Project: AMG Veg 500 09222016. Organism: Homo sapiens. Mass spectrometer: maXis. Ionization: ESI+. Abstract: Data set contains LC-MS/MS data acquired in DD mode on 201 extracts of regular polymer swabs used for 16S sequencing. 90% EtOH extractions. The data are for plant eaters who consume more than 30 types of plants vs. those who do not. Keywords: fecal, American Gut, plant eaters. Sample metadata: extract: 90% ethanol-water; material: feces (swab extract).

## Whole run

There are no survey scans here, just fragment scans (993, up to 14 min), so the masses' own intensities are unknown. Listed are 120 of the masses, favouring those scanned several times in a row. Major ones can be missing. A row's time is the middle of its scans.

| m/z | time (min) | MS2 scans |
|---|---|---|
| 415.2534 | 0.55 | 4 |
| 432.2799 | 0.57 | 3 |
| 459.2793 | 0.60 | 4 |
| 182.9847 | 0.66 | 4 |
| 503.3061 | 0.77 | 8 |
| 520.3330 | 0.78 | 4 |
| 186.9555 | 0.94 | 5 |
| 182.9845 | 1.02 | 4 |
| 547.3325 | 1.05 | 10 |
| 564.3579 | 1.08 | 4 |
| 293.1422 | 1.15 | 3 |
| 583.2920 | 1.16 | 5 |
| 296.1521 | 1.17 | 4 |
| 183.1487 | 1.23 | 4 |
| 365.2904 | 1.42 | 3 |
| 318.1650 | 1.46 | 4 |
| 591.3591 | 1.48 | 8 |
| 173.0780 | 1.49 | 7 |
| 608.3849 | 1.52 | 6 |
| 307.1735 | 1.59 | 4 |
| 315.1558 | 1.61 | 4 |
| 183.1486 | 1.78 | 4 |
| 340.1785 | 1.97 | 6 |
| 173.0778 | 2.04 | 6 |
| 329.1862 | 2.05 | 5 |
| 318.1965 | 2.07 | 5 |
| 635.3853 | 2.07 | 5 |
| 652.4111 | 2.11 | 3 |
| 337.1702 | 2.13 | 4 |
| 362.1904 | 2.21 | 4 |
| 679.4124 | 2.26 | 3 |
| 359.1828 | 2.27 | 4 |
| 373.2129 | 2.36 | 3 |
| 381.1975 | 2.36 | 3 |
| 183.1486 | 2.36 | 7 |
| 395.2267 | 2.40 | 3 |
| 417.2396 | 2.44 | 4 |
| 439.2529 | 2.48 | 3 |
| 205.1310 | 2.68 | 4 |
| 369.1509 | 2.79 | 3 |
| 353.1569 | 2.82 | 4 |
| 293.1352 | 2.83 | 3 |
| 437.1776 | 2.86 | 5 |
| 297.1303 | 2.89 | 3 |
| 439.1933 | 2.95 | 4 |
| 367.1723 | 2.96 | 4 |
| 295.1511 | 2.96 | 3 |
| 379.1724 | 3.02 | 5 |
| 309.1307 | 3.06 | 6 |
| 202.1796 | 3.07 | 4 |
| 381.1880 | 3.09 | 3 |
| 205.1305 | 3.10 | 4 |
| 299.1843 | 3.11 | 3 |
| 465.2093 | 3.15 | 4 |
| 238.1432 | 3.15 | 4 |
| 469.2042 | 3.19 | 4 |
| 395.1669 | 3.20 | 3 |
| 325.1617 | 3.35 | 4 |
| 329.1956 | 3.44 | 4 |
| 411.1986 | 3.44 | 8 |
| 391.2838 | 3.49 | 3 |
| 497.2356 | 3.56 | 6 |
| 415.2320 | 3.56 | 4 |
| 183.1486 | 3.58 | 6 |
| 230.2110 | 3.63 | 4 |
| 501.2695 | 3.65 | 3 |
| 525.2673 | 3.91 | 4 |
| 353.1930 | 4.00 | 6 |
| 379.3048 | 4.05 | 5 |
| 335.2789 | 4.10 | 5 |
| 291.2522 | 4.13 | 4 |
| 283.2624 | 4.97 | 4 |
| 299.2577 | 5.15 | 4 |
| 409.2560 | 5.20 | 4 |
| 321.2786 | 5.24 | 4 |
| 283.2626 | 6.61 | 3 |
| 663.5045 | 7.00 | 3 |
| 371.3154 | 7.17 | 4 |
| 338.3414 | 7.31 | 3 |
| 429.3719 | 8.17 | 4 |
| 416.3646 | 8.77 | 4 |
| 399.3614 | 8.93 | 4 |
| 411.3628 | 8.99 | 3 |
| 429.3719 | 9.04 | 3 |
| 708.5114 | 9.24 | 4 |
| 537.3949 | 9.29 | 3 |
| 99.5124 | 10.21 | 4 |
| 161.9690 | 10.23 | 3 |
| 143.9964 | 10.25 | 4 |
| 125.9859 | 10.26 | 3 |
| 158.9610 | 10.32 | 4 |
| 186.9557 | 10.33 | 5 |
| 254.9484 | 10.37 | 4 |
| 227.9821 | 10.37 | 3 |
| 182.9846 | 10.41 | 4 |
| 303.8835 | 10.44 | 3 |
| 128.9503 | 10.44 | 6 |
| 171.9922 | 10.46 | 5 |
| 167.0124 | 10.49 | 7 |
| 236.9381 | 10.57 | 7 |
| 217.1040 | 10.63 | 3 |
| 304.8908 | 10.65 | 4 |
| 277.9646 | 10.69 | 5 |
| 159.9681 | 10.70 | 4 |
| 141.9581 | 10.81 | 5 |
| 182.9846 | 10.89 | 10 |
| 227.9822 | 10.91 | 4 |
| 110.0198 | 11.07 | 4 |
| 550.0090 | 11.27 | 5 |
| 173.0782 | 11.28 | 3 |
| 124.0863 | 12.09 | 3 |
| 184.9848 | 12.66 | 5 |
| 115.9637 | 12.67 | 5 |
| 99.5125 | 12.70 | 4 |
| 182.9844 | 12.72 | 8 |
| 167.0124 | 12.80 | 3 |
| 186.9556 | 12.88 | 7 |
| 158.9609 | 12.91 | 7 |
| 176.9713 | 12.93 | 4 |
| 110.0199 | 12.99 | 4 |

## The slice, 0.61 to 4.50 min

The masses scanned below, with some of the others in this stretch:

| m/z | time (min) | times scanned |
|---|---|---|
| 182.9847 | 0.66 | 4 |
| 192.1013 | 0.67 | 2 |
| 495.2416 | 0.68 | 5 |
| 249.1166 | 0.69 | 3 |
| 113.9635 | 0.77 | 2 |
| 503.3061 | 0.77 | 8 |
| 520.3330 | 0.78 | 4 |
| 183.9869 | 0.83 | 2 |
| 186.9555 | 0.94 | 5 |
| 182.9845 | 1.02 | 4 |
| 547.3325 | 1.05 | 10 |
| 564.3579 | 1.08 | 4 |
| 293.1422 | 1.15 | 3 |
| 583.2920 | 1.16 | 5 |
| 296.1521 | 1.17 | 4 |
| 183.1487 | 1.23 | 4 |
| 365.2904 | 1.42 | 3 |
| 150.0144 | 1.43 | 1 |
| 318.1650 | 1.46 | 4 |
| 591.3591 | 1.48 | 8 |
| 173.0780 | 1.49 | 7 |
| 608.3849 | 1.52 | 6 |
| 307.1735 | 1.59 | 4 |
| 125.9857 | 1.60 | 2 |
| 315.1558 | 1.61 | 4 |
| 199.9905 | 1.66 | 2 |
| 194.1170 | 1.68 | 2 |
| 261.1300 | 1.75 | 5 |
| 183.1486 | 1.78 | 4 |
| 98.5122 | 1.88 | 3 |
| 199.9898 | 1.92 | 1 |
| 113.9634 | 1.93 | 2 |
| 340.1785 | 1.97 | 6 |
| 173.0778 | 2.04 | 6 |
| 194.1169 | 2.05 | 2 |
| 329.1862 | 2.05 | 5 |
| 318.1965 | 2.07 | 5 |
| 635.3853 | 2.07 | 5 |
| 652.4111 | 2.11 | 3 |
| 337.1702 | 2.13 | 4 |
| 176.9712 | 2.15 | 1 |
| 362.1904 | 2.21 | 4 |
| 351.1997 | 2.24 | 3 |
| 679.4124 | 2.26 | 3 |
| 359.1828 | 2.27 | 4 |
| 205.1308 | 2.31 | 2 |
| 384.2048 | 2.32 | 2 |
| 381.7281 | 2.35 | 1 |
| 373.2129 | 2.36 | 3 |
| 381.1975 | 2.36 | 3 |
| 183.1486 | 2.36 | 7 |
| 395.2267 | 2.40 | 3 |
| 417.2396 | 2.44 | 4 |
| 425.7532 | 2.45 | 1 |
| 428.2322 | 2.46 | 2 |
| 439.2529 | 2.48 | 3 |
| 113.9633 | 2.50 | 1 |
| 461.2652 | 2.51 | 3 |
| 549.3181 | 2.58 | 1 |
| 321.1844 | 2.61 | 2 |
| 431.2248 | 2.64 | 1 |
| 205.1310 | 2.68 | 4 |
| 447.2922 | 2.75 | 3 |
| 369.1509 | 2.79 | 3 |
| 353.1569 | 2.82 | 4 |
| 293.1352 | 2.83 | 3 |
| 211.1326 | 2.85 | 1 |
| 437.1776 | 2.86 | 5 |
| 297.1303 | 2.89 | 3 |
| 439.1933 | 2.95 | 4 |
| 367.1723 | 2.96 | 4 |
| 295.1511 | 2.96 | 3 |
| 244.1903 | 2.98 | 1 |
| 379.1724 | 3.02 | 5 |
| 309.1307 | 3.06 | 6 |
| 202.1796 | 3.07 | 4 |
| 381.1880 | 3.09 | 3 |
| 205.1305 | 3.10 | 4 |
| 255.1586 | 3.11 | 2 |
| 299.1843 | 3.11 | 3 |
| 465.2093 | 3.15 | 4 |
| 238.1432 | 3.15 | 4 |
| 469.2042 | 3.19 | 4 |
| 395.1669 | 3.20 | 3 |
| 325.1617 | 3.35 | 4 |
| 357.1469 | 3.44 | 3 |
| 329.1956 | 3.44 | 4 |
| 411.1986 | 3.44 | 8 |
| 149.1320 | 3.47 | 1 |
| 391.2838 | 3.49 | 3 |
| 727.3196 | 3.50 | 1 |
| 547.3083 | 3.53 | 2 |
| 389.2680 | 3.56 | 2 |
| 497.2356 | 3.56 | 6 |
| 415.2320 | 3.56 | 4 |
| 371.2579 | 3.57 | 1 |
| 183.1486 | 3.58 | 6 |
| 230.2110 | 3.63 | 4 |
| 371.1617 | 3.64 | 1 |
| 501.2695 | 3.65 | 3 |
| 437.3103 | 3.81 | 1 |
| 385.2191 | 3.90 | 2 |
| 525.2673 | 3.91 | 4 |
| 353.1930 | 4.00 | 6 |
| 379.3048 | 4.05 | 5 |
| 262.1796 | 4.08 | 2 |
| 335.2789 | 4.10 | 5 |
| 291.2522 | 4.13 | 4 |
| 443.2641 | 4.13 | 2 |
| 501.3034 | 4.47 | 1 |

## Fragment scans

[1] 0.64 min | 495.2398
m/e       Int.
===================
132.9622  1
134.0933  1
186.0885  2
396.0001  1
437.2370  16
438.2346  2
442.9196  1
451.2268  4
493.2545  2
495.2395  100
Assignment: Best ion formula, uncertain: C20H40NaO12+. A better scan would help confirm this.

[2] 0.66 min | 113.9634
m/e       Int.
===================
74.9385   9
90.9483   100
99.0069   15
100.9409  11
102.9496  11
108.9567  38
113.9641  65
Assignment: Reads as inorganic or metal-containing ion.

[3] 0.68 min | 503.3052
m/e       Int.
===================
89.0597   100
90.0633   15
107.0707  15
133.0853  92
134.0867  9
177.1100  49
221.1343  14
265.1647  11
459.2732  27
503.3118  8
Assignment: [M+H]+ of C22H46O12, probably undecaethylene glycol, OCCOCCOCCOCCOCCOCCOCCOCCOCCOCCOCCO. Likely class: Organooxygen compounds. A better scan would help confirm this.
Peak assignments: 89.0597 C4H9O2+; 107.0707 C4H11O3+; 133.0853 C6H13O3+; 265.1647 C12H25O6+
Ranked candidates for C22H46O12 [M+H]+: 0.76 undecaethylene glycol, OCCOCCOCCOCCOCCOCCOCCOCCOCCOCCOCCO; 0.24 other

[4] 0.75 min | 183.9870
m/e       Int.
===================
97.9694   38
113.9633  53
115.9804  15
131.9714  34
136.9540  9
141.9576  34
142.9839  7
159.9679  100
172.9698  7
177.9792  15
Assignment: Reads as inorganic or metal-containing ion.

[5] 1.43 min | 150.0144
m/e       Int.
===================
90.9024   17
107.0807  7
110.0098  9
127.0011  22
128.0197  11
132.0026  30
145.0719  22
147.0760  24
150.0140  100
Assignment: Precursor loses H2O to 132.0026. No formula scored well. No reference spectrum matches.

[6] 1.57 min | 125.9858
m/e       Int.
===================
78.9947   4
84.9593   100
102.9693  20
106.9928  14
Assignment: Reads as inorganic or metal-containing ion.

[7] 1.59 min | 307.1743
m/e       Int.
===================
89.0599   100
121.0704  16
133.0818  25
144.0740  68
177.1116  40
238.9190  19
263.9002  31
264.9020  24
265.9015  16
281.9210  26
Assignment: Best ion formula, uncertain: C14H27O7+. Some main peaks are unassigned, so the spectrum may be mixed.

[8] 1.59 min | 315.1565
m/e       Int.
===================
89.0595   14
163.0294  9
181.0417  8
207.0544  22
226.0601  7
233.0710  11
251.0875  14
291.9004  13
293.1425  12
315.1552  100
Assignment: Low-mass fragments fit 89.0595 C4H9O2+. Often a marker: 89.0595 (polyethylene glycol unit); isomers are possible. No formula scored well. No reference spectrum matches.

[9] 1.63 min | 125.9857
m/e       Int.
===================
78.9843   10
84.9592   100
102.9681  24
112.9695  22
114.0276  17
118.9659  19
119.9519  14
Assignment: Reads as inorganic or metal-containing ion.

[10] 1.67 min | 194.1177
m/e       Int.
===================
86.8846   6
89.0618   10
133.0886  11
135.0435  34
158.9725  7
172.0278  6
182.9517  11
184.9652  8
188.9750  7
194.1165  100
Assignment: Likely formula C11H15NO2 ([M+H]+, ion C11H16NO2+).

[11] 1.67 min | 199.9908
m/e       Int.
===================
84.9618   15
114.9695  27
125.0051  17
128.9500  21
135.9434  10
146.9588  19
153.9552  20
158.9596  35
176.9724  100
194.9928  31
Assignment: Reads as inorganic or metal-containing ion.

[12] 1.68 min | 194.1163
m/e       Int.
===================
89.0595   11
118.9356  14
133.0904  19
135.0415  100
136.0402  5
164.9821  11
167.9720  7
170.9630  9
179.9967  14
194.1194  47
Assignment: Composition C11H16NO2+; not identified further. A better scan would help confirm this. Some main peaks are unassigned, so the spectrum may be mixed.

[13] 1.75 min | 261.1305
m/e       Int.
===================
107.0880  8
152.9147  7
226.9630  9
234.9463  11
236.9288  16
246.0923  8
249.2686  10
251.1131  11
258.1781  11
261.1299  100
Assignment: Best ion formula, uncertain: C10H22NaO6+. This ion alone may not settle the call.

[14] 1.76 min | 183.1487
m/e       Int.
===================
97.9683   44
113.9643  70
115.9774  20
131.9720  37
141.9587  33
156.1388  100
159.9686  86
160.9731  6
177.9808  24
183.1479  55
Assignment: Likely formula C10H18N2O ([M+H]+, ion C10H19N2O+). Some main peaks are unassigned, so the spectrum may be mixed.

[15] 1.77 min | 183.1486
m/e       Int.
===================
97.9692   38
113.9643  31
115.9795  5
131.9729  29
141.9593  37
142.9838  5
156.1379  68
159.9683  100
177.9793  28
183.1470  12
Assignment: Likely formula C10H18N2O ([M+H]+, ion C10H19N2O+). Some main peaks are unassigned, so the spectrum may be mixed.

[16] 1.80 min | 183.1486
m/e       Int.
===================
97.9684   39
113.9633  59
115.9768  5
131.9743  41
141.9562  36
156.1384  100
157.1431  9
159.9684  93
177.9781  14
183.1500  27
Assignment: Likely formula C10H18N2O ([M+H]+, ion C10H19N2O+). Some main peaks are unassigned, so the spectrum may be mixed.

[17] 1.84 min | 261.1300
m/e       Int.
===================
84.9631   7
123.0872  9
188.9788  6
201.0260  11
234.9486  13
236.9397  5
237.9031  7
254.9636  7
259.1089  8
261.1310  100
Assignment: Best ion formula, uncertain: C10H22NaO6+. This ion alone may not settle the call.

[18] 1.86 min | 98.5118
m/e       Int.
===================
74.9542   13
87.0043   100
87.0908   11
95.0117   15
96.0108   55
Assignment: No formula scored well. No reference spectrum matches.

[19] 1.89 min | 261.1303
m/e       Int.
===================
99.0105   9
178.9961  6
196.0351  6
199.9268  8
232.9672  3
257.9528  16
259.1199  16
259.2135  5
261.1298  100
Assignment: Composition C10H22NaO6+; not identified further. This ion alone may not settle the call.

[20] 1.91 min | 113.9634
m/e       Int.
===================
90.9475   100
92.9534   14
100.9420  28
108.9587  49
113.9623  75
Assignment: Reads as inorganic or metal-containing ion.

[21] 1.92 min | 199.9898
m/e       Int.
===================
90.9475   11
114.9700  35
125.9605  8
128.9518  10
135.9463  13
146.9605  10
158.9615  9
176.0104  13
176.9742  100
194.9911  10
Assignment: Reads as inorganic or metal-containing ion.

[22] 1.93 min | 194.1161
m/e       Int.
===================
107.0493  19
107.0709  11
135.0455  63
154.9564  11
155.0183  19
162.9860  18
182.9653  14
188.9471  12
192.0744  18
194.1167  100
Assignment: Low-mass fragments fit 107.0709 C4H11O3+, 107.0493 C7H7O+. No formula scored well. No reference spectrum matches.

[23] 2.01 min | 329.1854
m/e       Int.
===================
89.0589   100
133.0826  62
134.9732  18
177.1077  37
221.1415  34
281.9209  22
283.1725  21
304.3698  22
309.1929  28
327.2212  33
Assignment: Best ion formula, uncertain: C19H25N2O3+. Some main peaks are unassigned, so the spectrum may be mixed.

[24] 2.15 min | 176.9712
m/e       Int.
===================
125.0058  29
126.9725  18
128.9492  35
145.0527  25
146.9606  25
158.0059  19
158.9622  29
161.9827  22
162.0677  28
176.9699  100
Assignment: Best ion formula, uncertain: CH7O6P2+. Some main peaks are unassigned, so the spectrum may be mixed.

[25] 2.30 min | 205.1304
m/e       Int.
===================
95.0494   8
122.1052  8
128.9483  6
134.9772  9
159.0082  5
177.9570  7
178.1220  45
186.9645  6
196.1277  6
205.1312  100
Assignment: Composition C10H18N2NaO+; not identified further. This ion alone may not settle the call.

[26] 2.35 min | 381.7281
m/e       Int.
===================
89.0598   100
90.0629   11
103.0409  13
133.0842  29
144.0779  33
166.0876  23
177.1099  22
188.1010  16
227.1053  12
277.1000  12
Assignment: Low-mass fragments fit 89.0598 C4H9O2+. Often a marker: 89.0598 (polyethylene glycol unit); isomers are possible. No formula scored well. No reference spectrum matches.

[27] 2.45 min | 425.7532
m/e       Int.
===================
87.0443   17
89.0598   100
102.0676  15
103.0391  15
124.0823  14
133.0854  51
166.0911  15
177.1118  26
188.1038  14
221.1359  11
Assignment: Low-mass fragments fit 103.0391 C4H7O3+, 89.0598 C4H9O2+, 87.0443 C4H7O2+. Often a marker: 89.0598 (polyethylene glycol unit); isomers are possible. No formula scored well. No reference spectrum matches.

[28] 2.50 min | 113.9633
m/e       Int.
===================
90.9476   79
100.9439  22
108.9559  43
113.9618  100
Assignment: Likely iron adduct ion: FeC2H4NO+. A better scan would help confirm this.

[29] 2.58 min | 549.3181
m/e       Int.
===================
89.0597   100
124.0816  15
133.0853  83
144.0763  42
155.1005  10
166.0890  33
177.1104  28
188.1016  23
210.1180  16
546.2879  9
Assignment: Low-mass fragments fit 144.0763 C5H10N3O2+, 89.0597 C4H9O2+. Often a marker: 89.0597 (polyethylene glycol unit); isomers are possible. No formula scored well. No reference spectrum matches.

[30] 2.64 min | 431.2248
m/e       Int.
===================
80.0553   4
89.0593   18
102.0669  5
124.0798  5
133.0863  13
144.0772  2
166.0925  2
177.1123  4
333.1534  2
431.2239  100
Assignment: Low-mass fragments fit 133.0863 C6H13O3+, 89.0593 C4H9O2+. Often a marker: 133.0863 (polyethylene glycol unit), 89.0593 (polyethylene glycol unit); isomers are possible. No formula scored well. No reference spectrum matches.

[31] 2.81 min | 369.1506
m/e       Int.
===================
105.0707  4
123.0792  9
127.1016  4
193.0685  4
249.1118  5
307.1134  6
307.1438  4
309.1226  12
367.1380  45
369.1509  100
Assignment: Best ion formula, uncertain: C16H26NaO8+. A better scan would help confirm this.

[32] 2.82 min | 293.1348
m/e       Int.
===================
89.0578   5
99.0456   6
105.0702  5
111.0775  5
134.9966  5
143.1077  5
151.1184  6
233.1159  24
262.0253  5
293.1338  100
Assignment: Best ion formula, uncertain: C14H22NaO5+. A better scan would help confirm this.

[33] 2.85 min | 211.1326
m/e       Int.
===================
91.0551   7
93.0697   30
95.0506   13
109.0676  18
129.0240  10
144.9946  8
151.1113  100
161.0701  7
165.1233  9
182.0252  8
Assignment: Likely formula C12H18O3 ([M+H]+, ion C12H19O3+). A better scan would help confirm this.
Peak assignments: 93.0697 C7H9+ (C5H10O3 lost); 151.1113 C10H15O+ (C2H4O2 lost)
Ranked candidates for C12H18O3 [M+H]+: 0.12 Jasmonic acid, CCC=CCC1C(=O)CCC1CC(=O)O; 0.88 other

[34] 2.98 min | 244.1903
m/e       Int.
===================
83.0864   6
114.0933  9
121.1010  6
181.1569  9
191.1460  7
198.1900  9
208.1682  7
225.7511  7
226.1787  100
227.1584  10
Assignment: Likely formula C13H25NO3 ([M+H]+, ion C13H26NO3+).
Peak assignments: 121.1010 C9H13+; 208.1682 C13H22NO+ (2 H2O lost); 226.1787 C13H24NO2+ (H2O lost)

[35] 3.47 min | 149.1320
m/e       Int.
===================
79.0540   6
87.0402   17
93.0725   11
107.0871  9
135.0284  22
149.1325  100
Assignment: Composition C11H17+; not identified further.

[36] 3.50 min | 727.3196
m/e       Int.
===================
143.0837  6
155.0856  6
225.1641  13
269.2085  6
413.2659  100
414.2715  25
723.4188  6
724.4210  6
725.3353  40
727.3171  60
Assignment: Low-mass fragments fit 155.0856 C12H11+. No formula scored well. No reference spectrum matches.

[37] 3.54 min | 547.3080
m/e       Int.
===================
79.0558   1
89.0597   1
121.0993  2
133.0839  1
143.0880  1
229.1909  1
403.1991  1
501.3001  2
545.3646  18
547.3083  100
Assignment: Precursor loses CH2O2 to 501.3001. Low-mass fragments fit 89.0597 C4H9O2+. No formula scored well. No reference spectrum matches.

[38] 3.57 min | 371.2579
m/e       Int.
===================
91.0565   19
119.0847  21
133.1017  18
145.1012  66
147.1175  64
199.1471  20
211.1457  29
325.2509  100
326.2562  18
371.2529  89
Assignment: Precursor loses CH2O2 to 325.2509. Low-mass fragments fit 145.1012 C11H13+, 133.1017 C10H13+, 119.0847 C9H11+. No formula scored well. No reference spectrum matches.

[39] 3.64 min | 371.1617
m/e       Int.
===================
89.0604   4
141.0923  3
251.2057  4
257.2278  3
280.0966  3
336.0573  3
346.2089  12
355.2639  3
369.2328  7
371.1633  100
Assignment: Precursor loses C3H9NO2 to 280.0966. Low-mass fragments fit 89.0604 C4H9O2+. Often a marker: 89.0604 (polyethylene glycol unit); isomers are possible. No formula scored well. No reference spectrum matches.

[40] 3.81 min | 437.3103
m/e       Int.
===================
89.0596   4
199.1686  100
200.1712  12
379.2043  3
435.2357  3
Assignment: Tentatively CCCCCCCCCC(=O)OCCOCCOCCOCCOCCOCCO (C22H44O8, [M+H]+). Likely class: Fatty Acyls.
Peak assignments: 89.0596 C4H9O2+; 199.1686 C12H23O2+
Ranked candidates for C22H44O8 [M+H]+: 0.57 CCCCCCCCCC(=O)OCCOCCOCCOCCOCCOCCO; 0.43 other

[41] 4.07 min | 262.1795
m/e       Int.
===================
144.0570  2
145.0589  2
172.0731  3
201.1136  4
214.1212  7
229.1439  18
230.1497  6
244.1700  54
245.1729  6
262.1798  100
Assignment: Likely formula C16H23NO2 ([M+H]+, ion C16H24NO2+). A better scan would help confirm this.
Peak assignments: 214.1212 C14H16NO+; 244.1700 C16H22NO+ (H2O lost); 262.1798 precursor

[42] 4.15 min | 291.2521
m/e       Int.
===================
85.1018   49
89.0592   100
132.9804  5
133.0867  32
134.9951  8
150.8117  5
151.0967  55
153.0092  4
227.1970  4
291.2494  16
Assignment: Likely formula C16H34O4 ([M+H]+, ion C16H35O4+). A better scan would help confirm this.
Peak assignments: 85.1018 C6H13+; 151.0967 C6H15O4+ (C10H20 lost); 291.2494 precursor
Ranked candidates for C16H34O4 [M+H]+: 0.32 2-[2-(2-decoxyethoxy)ethoxy]ethanol, CCCCCCCCCCOCCOCCOCCO; 0.68 other

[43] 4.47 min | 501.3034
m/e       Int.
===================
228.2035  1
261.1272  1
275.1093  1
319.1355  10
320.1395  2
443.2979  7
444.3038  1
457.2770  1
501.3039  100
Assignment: [M+Na]+ of C24H46O9; probably CCCCCCCCCCCC(=O)OCCOCCOCCOCCOCCOCC(=O)O or a near isomer. Likely class: Carboxylic acids and derivatives.
Peak assignments: 275.1093 C10H20NaO7+; 319.1355 C12H24NaO8+ (C12H22O lost); 501.3039 precursor

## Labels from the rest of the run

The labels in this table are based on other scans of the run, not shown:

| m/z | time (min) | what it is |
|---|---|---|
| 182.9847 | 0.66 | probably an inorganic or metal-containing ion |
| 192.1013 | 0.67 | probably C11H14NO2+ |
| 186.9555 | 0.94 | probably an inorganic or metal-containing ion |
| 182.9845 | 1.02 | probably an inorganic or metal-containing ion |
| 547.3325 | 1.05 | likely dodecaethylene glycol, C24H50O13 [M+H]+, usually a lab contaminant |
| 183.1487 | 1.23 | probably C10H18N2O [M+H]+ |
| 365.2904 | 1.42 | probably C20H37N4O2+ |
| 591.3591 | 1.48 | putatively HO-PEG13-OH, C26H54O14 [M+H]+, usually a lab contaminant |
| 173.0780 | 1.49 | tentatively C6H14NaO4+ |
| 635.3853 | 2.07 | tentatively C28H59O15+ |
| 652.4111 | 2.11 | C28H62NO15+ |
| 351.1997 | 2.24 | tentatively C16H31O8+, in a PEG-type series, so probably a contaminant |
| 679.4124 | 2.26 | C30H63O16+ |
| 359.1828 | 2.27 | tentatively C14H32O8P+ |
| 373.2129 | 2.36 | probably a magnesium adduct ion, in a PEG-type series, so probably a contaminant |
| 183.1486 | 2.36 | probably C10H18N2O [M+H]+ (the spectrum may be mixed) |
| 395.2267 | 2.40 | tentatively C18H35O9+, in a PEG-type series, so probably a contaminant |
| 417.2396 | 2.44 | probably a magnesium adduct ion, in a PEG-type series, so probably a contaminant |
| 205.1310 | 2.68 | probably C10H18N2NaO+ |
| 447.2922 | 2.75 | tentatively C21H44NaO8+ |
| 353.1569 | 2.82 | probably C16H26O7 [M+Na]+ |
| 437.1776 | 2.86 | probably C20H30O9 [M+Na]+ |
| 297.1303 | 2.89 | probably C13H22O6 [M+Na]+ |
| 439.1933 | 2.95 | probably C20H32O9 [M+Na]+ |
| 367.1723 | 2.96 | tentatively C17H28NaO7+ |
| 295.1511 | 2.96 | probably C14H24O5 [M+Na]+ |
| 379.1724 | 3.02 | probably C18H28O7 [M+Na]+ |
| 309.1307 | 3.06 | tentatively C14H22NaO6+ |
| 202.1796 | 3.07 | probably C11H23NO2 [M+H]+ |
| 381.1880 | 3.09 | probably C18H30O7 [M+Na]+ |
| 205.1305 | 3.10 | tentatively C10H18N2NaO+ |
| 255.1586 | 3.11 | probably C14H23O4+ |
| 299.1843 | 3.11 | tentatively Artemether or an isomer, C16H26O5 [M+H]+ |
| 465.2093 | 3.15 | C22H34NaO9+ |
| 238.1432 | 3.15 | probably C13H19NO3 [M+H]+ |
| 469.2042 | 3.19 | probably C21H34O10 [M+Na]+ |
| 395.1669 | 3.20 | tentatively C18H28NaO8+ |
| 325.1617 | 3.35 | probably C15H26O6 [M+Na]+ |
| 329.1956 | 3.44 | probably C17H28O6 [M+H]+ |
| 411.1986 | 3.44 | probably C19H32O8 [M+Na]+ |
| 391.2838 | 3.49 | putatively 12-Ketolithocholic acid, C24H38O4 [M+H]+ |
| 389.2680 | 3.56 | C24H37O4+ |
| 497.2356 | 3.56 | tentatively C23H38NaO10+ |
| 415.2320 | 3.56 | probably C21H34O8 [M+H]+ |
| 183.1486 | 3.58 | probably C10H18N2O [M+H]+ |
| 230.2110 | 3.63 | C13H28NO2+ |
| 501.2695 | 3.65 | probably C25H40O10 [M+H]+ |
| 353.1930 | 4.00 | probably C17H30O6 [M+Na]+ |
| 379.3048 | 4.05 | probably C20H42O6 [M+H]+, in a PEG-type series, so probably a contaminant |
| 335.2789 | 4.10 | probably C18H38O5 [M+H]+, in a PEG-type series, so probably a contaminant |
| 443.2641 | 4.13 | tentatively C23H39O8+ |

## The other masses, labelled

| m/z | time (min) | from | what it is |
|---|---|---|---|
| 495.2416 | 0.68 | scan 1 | tentatively C20H40NaO12+ |
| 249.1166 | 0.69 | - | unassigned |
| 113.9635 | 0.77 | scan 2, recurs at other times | probably an inorganic or metal-containing ion (perhaps background, or a peak's tail) |
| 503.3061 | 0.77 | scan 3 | likely undecaethylene glycol, C22H46O12 [M+H]+, usually a lab contaminant |
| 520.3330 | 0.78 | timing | probably [M+NH4]+ of the molecule that gives 503.3061 (likely undecaethylene glycol), usually a lab contaminant |
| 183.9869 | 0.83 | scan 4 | probably an inorganic or metal-containing ion |
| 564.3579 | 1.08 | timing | probably [M+NH4]+ of the molecule that gives 547.3325 (likely dodecaethylene glycol), usually a lab contaminant |
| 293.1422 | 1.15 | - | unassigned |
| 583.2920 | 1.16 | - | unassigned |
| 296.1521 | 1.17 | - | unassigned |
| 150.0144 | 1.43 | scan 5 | unassigned |
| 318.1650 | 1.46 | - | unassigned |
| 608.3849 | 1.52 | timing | probably [M+NH4]+ of the molecule that gives 591.3591 (putatively HO-PEG13-OH), usually a lab contaminant |
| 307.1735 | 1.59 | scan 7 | tentatively C14H27O7+ (the spectrum may be mixed) |
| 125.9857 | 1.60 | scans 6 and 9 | probably an inorganic or metal-containing ion |
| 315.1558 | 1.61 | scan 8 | unassigned |
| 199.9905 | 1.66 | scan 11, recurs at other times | probably an inorganic or metal-containing ion (perhaps background, or a peak's tail) |
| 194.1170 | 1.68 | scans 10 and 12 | probably C11H15NO2 [M+H]+ |
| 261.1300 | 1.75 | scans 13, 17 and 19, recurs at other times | tentatively C10H22NaO6+ (perhaps background, or a peak's tail) |
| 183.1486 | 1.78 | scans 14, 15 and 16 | probably C10H18N2O [M+H]+ (the spectrum may be mixed) |
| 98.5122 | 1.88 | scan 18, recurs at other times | unassigned (perhaps background, or a peak's tail) |
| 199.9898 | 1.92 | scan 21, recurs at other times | probably an inorganic or metal-containing ion (perhaps background, or a peak's tail) |
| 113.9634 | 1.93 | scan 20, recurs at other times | probably an inorganic or metal-containing ion (perhaps background, or a peak's tail) |
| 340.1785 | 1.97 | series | likely an ethoxylated polymer, one of a series 44.026 Da apart in neutral mass |
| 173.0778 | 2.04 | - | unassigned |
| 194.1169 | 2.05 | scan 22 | unassigned |
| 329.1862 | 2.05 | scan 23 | tentatively C19H25N2O3+ (the spectrum may be mixed) |
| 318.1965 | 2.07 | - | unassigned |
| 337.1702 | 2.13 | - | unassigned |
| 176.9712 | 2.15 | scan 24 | tentatively CH7O6P2+ (the spectrum may be mixed) |
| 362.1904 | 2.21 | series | likely an ethoxylated polymer, one of a series 44.026 Da apart in neutral mass |
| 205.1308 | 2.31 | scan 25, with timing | probably [M+Na]+ of the molecule that gives 183.1486 (C10H18N2O) |
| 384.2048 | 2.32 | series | likely an ethoxylated polymer, one of a series 44.026 Da apart in neutral mass |
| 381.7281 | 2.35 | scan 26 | unassigned |
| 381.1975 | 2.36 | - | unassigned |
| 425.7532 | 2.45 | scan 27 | unassigned |
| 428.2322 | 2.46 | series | likely an ethoxylated polymer, one of a series 44.026 Da apart in neutral mass |
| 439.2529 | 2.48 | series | likely an ethoxylated polymer, one of a series 44.026 Da apart in neutral mass |
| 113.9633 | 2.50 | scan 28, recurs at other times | probably an iron adduct ion (perhaps background, or a peak's tail) |
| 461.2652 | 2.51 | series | likely an ethoxylated polymer, one of a series 44.026 Da apart in neutral mass |
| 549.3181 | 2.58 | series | likely an ethoxylated polymer, one of a series 44.026 Da apart in neutral mass |
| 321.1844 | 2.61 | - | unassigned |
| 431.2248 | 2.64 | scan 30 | unassigned |
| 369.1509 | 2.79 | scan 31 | tentatively C16H26NaO8+ |
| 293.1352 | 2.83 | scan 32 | tentatively C14H22NaO5+ |
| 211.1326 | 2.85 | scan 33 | probably C12H18O3 [M+H]+ |
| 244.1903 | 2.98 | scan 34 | probably C13H25NO3 [M+H]+ |
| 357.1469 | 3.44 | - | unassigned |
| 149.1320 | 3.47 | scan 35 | probably C11H17+ |
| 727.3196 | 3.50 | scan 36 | unassigned |
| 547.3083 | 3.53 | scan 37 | unassigned |
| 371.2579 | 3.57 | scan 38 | unassigned |
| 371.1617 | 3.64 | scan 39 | unassigned |
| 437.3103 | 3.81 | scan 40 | tentatively CCCCCCCCCC(=O)OCCOCCOCCOCCOCCOCCO, C22H44O8 [M+H]+, usually a lab contaminant |
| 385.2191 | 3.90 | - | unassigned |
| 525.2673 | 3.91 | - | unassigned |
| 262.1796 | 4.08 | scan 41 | probably C16H23NO2 [M+H]+ |
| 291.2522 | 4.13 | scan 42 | probably C16H34O4 [M+H]+, in a PEG-type series, so probably a contaminant |
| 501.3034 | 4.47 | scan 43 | likely CCCCCCCCCCCC(=O)OCCOCCOCCOCCOCCOCC(=O)O or an isomer, C24H46O9 [M+Na]+, usually a lab contaminant |

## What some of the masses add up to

- At 0.77 min, 2 masses probably come from one molecule, likely undecaethylene glycol (C22H46O12), usually a lab contaminant: 503.3061 [M+H]+ and 520.3330 [M+NH4]+.
- At 1.05 min, 2 masses probably come from one molecule, likely dodecaethylene glycol (C24H50O13), usually a lab contaminant: 547.3325 [M+H]+ and 564.3579 [M+NH4]+.
- At 1.48 min, 2 masses probably come from one molecule, putatively HO-PEG13-OH (C26H54O14), usually a lab contaminant: 591.3591 [M+H]+ and 608.3849 [M+NH4]+.
- At 2.36 min, 2 masses probably come from one molecule, C10H18N2O: 183.1486 [M+H]+ and 205.1308 [M+Na]+.